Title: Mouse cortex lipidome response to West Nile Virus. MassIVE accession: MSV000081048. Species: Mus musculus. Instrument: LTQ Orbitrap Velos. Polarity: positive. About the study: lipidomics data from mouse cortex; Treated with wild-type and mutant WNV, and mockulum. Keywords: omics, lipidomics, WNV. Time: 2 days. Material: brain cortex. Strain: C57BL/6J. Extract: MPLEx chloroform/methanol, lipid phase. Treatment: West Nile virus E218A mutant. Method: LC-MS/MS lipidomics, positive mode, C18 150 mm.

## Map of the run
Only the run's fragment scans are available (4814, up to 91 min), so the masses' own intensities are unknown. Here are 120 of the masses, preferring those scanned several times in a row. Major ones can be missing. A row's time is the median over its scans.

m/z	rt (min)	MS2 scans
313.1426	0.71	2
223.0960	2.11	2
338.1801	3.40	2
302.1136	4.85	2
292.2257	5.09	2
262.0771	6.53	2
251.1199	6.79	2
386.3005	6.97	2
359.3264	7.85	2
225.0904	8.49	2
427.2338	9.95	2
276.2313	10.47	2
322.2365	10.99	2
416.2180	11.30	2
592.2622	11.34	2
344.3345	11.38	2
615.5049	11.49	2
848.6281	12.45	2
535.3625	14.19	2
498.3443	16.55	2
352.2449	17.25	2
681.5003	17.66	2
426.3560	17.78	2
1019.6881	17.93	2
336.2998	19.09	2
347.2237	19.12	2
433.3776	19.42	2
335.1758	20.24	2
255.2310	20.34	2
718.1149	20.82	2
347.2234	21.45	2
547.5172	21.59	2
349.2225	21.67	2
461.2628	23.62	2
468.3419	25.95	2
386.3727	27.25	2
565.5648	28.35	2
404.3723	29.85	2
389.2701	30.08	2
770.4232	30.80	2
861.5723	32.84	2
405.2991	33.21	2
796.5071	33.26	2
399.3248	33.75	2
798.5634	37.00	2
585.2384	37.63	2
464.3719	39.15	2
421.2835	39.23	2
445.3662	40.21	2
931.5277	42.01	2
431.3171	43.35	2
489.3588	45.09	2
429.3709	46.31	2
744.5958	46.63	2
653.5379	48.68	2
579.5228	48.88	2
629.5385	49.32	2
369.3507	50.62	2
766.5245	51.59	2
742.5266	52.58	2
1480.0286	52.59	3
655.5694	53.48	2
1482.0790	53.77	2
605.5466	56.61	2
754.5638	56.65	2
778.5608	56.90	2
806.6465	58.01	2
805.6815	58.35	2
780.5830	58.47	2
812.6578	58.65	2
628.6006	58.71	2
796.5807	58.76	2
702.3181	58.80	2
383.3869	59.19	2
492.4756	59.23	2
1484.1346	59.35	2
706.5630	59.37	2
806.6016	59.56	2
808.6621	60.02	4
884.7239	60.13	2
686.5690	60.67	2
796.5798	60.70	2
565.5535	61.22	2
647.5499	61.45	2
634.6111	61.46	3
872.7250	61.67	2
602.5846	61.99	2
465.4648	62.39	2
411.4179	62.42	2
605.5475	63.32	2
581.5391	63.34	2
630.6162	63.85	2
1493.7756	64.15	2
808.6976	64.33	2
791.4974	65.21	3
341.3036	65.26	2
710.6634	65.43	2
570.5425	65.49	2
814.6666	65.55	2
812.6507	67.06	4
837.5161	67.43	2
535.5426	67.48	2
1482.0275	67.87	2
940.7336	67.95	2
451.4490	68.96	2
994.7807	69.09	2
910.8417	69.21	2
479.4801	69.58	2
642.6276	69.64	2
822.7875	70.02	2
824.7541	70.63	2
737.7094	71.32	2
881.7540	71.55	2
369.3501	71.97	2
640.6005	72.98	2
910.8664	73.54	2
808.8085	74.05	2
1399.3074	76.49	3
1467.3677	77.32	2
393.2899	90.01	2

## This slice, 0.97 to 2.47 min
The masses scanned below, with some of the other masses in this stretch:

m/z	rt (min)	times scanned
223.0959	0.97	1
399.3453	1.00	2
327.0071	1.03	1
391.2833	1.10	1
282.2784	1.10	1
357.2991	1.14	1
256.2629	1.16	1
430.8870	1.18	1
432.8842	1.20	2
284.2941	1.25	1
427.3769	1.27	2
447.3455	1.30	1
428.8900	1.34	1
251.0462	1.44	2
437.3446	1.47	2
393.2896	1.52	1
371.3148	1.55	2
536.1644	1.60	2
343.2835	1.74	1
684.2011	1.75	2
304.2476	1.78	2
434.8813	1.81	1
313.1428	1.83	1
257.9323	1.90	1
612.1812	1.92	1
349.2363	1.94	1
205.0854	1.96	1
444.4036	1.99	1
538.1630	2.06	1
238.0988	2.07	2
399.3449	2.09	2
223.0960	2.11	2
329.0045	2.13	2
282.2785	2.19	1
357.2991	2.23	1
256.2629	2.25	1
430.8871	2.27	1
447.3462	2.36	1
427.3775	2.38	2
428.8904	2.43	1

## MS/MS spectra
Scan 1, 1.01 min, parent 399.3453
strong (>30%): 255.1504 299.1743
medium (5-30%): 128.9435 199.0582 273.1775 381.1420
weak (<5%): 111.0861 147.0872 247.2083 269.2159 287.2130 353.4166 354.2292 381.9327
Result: The ion is C24H47O4+. A better scan would help confirm this. Much of the strong signal is not assigned to this ion.

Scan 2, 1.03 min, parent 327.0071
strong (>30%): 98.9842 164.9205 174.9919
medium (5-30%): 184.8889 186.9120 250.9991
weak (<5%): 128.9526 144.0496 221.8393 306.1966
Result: Best ion formula, uncertain: C9H19Cl3O4P+. Confidence 0.57. Class: Organic phosphoric acids and derivatives.
Candidates for C9H18Cl3O4P [M+H]+, with the chance of each:
  Tris(1-chloro-2-propyl)phosphate, CC(CCl)OP(=O)(OC(C)CCl)OC(C)CCl (0.20)
  not listed (0.80)

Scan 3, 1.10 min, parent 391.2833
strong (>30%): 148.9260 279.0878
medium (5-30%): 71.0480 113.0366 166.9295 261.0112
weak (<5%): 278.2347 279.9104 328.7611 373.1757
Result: Best ion formula, uncertain: C24H39O4+. A better scan would help confirm this. Much of the strong signal is not assigned to this ion.

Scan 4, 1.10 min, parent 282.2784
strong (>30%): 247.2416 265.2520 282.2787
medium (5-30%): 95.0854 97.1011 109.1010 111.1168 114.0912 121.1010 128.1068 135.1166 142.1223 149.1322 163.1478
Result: Mass differences fit NH3 to 265.2520, H2O + NH3 to 247.2416. Tentatively the lipid FA 18:1 amide (C18H35NO, [M+H]+). Confidence 0.53.

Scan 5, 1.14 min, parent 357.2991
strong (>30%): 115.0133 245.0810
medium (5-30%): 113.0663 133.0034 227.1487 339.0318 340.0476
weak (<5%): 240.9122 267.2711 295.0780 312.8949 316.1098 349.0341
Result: Best ion formula, uncertain: C21H41O4+. A better scan would help confirm this. Much of the strong signal is not assigned to this ion.

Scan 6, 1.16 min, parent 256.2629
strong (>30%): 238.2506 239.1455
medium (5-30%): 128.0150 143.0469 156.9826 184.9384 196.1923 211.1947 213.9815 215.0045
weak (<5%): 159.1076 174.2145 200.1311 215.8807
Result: Best ion formula, uncertain: C16H34NO+.

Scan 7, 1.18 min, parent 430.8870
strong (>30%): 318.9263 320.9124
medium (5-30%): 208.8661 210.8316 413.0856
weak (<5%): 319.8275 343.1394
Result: Reads as inorganic or metal-containing ion. Confidence 0.65.

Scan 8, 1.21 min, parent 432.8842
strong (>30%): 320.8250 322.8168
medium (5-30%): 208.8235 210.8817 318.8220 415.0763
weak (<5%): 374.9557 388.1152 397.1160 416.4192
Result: Reads as inorganic or metal-containing ion. Confidence 0.65.

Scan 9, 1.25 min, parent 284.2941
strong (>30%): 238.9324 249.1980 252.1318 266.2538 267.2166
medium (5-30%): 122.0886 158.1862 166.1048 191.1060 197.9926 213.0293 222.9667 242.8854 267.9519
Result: Best ion formula, uncertain: C18H38NO+. Much of the strong signal is not assigned to this ion.

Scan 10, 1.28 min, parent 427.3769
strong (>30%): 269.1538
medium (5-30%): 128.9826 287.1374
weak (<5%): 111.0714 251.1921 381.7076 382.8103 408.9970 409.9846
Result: The ion is C26H51O4+. A better scan would help confirm this. Much of the strong signal is not assigned to this ion.

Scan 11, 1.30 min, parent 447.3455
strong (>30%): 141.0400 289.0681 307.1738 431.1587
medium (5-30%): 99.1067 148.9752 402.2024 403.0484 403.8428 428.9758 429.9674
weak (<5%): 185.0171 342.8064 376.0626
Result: Best ion formula, uncertain: C28H47O4+. A better scan would help confirm this. Much of the strong signal is not assigned to this ion.

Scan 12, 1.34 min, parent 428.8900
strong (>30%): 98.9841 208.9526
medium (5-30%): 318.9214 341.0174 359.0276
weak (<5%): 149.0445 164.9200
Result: [M+H]+ of C9H15Cl6O4P; probably Tris(1,3-dichloro-2-propyl) phosphate, O=P(OC(CCl)CCl)(OC(CCl)CCl)OC(CCl)CCl or a near isomer. Confidence 0.77.
Candidates for C9H15Cl6O4P [M+H]+, with the chance of each:
  Tris(1,3-dichloro-2-propyl) phosphate, O=P(OC(CCl)CCl)(OC(CCl)CCl)OC(CCl)CCl (0.40)
  not listed (0.60)

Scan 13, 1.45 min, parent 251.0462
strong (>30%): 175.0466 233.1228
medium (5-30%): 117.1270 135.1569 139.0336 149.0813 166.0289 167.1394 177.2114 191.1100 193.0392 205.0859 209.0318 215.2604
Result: Reads as inorganic or metal-containing ion. A better scan would help confirm this. Confidence 0.78.

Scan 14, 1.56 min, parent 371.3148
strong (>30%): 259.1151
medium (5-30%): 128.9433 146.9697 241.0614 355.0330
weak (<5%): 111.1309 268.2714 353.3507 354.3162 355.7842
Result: The ion is C22H43O4+. A better scan would help confirm this. Much of the strong signal is not assigned to this ion.

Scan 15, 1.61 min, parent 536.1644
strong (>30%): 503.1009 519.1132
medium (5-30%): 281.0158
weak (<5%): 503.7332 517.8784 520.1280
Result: Reads as siloxane background ion. A better scan would help confirm this. Confidence 0.93.

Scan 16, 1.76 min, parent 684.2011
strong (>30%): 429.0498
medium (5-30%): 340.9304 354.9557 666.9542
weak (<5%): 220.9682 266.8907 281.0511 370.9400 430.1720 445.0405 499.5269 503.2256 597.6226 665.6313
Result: Reads as siloxane background ion. A better scan would help confirm this. Confidence 0.93.

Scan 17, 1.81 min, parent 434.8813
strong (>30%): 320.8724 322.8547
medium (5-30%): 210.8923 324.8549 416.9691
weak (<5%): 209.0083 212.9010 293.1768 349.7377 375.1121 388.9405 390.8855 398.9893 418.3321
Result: Reads as inorganic or metal-containing ion. Confidence 0.80.

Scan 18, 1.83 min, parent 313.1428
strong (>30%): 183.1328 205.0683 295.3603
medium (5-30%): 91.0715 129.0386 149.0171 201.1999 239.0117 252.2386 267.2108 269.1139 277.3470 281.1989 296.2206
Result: Best ion formula, uncertain: C19H21O4+. A better scan would help confirm this. Much of the strong signal is not assigned to this ion.

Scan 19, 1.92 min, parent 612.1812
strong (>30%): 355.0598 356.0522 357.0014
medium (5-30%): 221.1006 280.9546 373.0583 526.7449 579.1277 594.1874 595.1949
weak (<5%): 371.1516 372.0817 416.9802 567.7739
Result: Reads as siloxane background ion. A better scan would help confirm this. Confidence 0.93.

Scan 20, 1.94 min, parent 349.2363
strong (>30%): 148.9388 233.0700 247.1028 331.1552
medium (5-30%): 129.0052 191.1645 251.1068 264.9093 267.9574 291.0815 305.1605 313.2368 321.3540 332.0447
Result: Best ion formula, uncertain: C21H33O4+. A better scan would help confirm this. Much of the strong signal is not assigned to this ion.

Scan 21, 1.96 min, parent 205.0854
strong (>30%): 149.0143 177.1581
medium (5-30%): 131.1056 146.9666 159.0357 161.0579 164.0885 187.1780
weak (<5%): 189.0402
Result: Best ion formula, uncertain: C12H13O3+. A better scan would help confirm this. Much of the strong signal is not assigned to this ion.

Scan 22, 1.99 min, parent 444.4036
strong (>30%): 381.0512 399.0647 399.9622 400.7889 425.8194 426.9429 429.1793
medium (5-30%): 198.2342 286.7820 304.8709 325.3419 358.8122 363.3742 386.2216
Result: Best ion formula, uncertain: C26H54NO4+. A better scan would help confirm this. Much of the strong signal is not assigned to this ion.

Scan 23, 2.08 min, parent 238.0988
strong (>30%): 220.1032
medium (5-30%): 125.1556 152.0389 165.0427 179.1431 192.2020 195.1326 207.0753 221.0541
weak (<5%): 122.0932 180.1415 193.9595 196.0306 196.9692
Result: The ion is C13H17ClNO+. A better scan would help confirm this. Much of the strong signal is not assigned to this ion.

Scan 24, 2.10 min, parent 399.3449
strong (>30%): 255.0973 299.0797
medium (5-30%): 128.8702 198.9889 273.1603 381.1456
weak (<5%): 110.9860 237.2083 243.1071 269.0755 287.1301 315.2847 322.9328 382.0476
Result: The ion is C24H47O4+. A better scan would help confirm this. Much of the strong signal is not assigned to this ion.

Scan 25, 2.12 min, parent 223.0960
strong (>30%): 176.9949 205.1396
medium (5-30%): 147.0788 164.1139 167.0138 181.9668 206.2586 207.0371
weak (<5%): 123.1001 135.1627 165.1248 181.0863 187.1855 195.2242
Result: Best ion formula, uncertain: C12H15O4+. Another ion of the same compound would help confirm this. Much of the strong signal is not assigned to this ion.

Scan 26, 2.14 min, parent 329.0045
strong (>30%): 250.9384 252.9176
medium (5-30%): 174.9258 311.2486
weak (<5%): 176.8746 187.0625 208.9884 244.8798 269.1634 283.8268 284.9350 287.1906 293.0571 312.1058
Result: Reads as inorganic or metal-containing ion. A better scan would help confirm this. Confidence 0.78.

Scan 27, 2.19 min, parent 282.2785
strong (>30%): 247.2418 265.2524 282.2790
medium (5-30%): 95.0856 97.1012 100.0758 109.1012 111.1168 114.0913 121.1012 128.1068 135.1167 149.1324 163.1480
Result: Mass differences fit NH3 to 265.2524, H2O + NH3 to 247.2418. Tentatively the lipid FA 18:1 amide (C18H35NO, [M+H]+). Confidence 0.50.

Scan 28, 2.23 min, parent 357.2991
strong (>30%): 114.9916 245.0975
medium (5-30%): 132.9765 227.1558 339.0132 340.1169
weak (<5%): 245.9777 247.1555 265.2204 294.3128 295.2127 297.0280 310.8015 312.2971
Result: Best ion formula, uncertain: C21H41O4+. A better scan would help confirm this. Much of the strong signal is not assigned to this ion.

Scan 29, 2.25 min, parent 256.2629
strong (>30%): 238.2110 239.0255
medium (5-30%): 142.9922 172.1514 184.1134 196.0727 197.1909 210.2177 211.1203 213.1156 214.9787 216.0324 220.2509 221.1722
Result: Mass differences fit C3H9N to 197.1909. Best ion formula, uncertain: C16H34NO+. Much of the strong signal is not assigned to this ion.

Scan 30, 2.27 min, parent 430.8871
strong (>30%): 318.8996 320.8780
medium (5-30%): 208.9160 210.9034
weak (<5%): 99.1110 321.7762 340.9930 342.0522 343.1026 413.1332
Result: Reads as inorganic or metal-containing ion. A better scan would help confirm this. Confidence 0.78.

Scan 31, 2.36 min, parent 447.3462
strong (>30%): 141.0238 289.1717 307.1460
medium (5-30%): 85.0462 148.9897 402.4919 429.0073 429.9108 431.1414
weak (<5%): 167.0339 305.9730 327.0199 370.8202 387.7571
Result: Best ion formula, uncertain: C28H47O4+. A better scan would help confirm this. Much of the strong signal is not assigned to this ion.

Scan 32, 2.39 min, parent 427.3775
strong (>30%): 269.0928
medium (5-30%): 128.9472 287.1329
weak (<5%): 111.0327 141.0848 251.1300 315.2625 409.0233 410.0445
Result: The ion is C26H51O4+. A better scan would help confirm this. Much of the strong signal is not assigned to this ion.

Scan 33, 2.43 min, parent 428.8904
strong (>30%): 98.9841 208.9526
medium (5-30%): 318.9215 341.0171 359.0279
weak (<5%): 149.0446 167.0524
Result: [M+H]+ of C9H15Cl6O4P; probably Tris(1,3-dichloro-2-propyl) phosphate, O=P(OC(CCl)CCl)(OC(CCl)CCl)OC(CCl)CCl or a near isomer. Confidence 0.77. Class: Organic phosphoric acids and derivatives.
Candidates for C9H15Cl6O4P [M+H]+, with the chance of each:
  Tris(1,3-dichloro-2-propyl) phosphate, O=P(OC(CCl)CCl)(OC(CCl)CCl)OC(CCl)CCl (0.40)
  not listed (0.60)

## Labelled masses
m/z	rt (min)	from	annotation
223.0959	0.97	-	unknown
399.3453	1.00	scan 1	probably C24H47O4+ (the spectrum may be mixed)
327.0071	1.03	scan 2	tentatively C9H19Cl3O4P+
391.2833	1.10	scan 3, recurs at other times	tentatively C24H39O4+ (the spectrum may be mixed) (perhaps background, or a peak's tail)
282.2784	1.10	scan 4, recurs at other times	tentatively FA 18:1 amide, C18H35NO [M+H]+, usually a lab contaminant (perhaps background, or a peak's tail)
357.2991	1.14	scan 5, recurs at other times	tentatively C21H41O4+ (the spectrum may be mixed) (perhaps background, or a peak's tail)
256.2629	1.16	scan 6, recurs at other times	tentatively C16H34NO+ (perhaps background, or a peak's tail)
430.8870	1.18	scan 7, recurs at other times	probably an inorganic or metal-containing ion (perhaps background, or a peak's tail)
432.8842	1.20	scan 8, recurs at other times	probably an inorganic or metal-containing ion (perhaps background, or a peak's tail)
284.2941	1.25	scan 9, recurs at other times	tentatively C18H38NO+ (the spectrum may be mixed) (perhaps background, or a peak's tail)
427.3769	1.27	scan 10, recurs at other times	probably C26H51O4+ (the spectrum may be mixed) (perhaps background, or a peak's tail)
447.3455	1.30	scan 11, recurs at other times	tentatively C28H47O4+ (the spectrum may be mixed) (perhaps background, or a peak's tail)
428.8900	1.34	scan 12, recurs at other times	likely Tris(1,3-dichloro-2-propyl) phosphate or an isomer, C9H15Cl6O4P [M+H]+, usually a lab contaminant (perhaps background, or a peak's tail)
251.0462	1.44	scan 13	probably an inorganic or metal-containing ion
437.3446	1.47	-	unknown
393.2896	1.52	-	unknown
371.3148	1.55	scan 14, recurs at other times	probably C22H43O4+ (the spectrum may be mixed) (perhaps background, or a peak's tail)
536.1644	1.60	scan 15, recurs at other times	probably a siloxane background ion (perhaps background, or a peak's tail)
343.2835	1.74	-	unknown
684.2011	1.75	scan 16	probably a siloxane background ion
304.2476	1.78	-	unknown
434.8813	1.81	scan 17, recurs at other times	probably an inorganic or metal-containing ion (perhaps background, or a peak's tail)
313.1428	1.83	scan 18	tentatively C19H21O4+ (the spectrum may be mixed)
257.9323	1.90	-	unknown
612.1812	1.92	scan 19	probably a siloxane background ion
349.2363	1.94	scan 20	tentatively C21H33O4+ (the spectrum may be mixed)
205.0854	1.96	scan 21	tentatively C12H13O3+ (the spectrum may be mixed)
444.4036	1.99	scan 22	tentatively C26H54NO4+ (the spectrum may be mixed)
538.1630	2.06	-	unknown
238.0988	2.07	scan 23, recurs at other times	probably C13H17ClNO+ (the spectrum may be mixed) (perhaps background, or a peak's tail)
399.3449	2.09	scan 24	probably C24H47O4+ (the spectrum may be mixed)
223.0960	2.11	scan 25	tentatively C12H15O4+ (the spectrum may be mixed)
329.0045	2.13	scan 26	probably an inorganic or metal-containing ion
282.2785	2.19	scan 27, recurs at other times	tentatively FA 18:1 amide, C18H35NO [M+H]+, usually a lab contaminant (perhaps background, or a peak's tail)
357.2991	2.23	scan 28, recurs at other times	tentatively C21H41O4+ (the spectrum may be mixed) (perhaps background, or a peak's tail)
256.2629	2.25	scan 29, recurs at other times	tentatively C16H34NO+ (the spectrum may be mixed) (perhaps background, or a peak's tail)
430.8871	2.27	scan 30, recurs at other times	probably an inorganic or metal-containing ion (perhaps background, or a peak's tail)
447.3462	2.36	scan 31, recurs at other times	tentatively C28H47O4+ (the spectrum may be mixed) (perhaps background, or a peak's tail)
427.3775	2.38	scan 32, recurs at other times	probably C26H51O4+ (the spectrum may be mixed) (perhaps background, or a peak's tail)
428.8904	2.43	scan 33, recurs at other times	likely Tris(1,3-dichloro-2-propyl) phosphate or an isomer, C9H15Cl6O4P [M+H]+, usually a lab contaminant (perhaps background, or a peak's tail)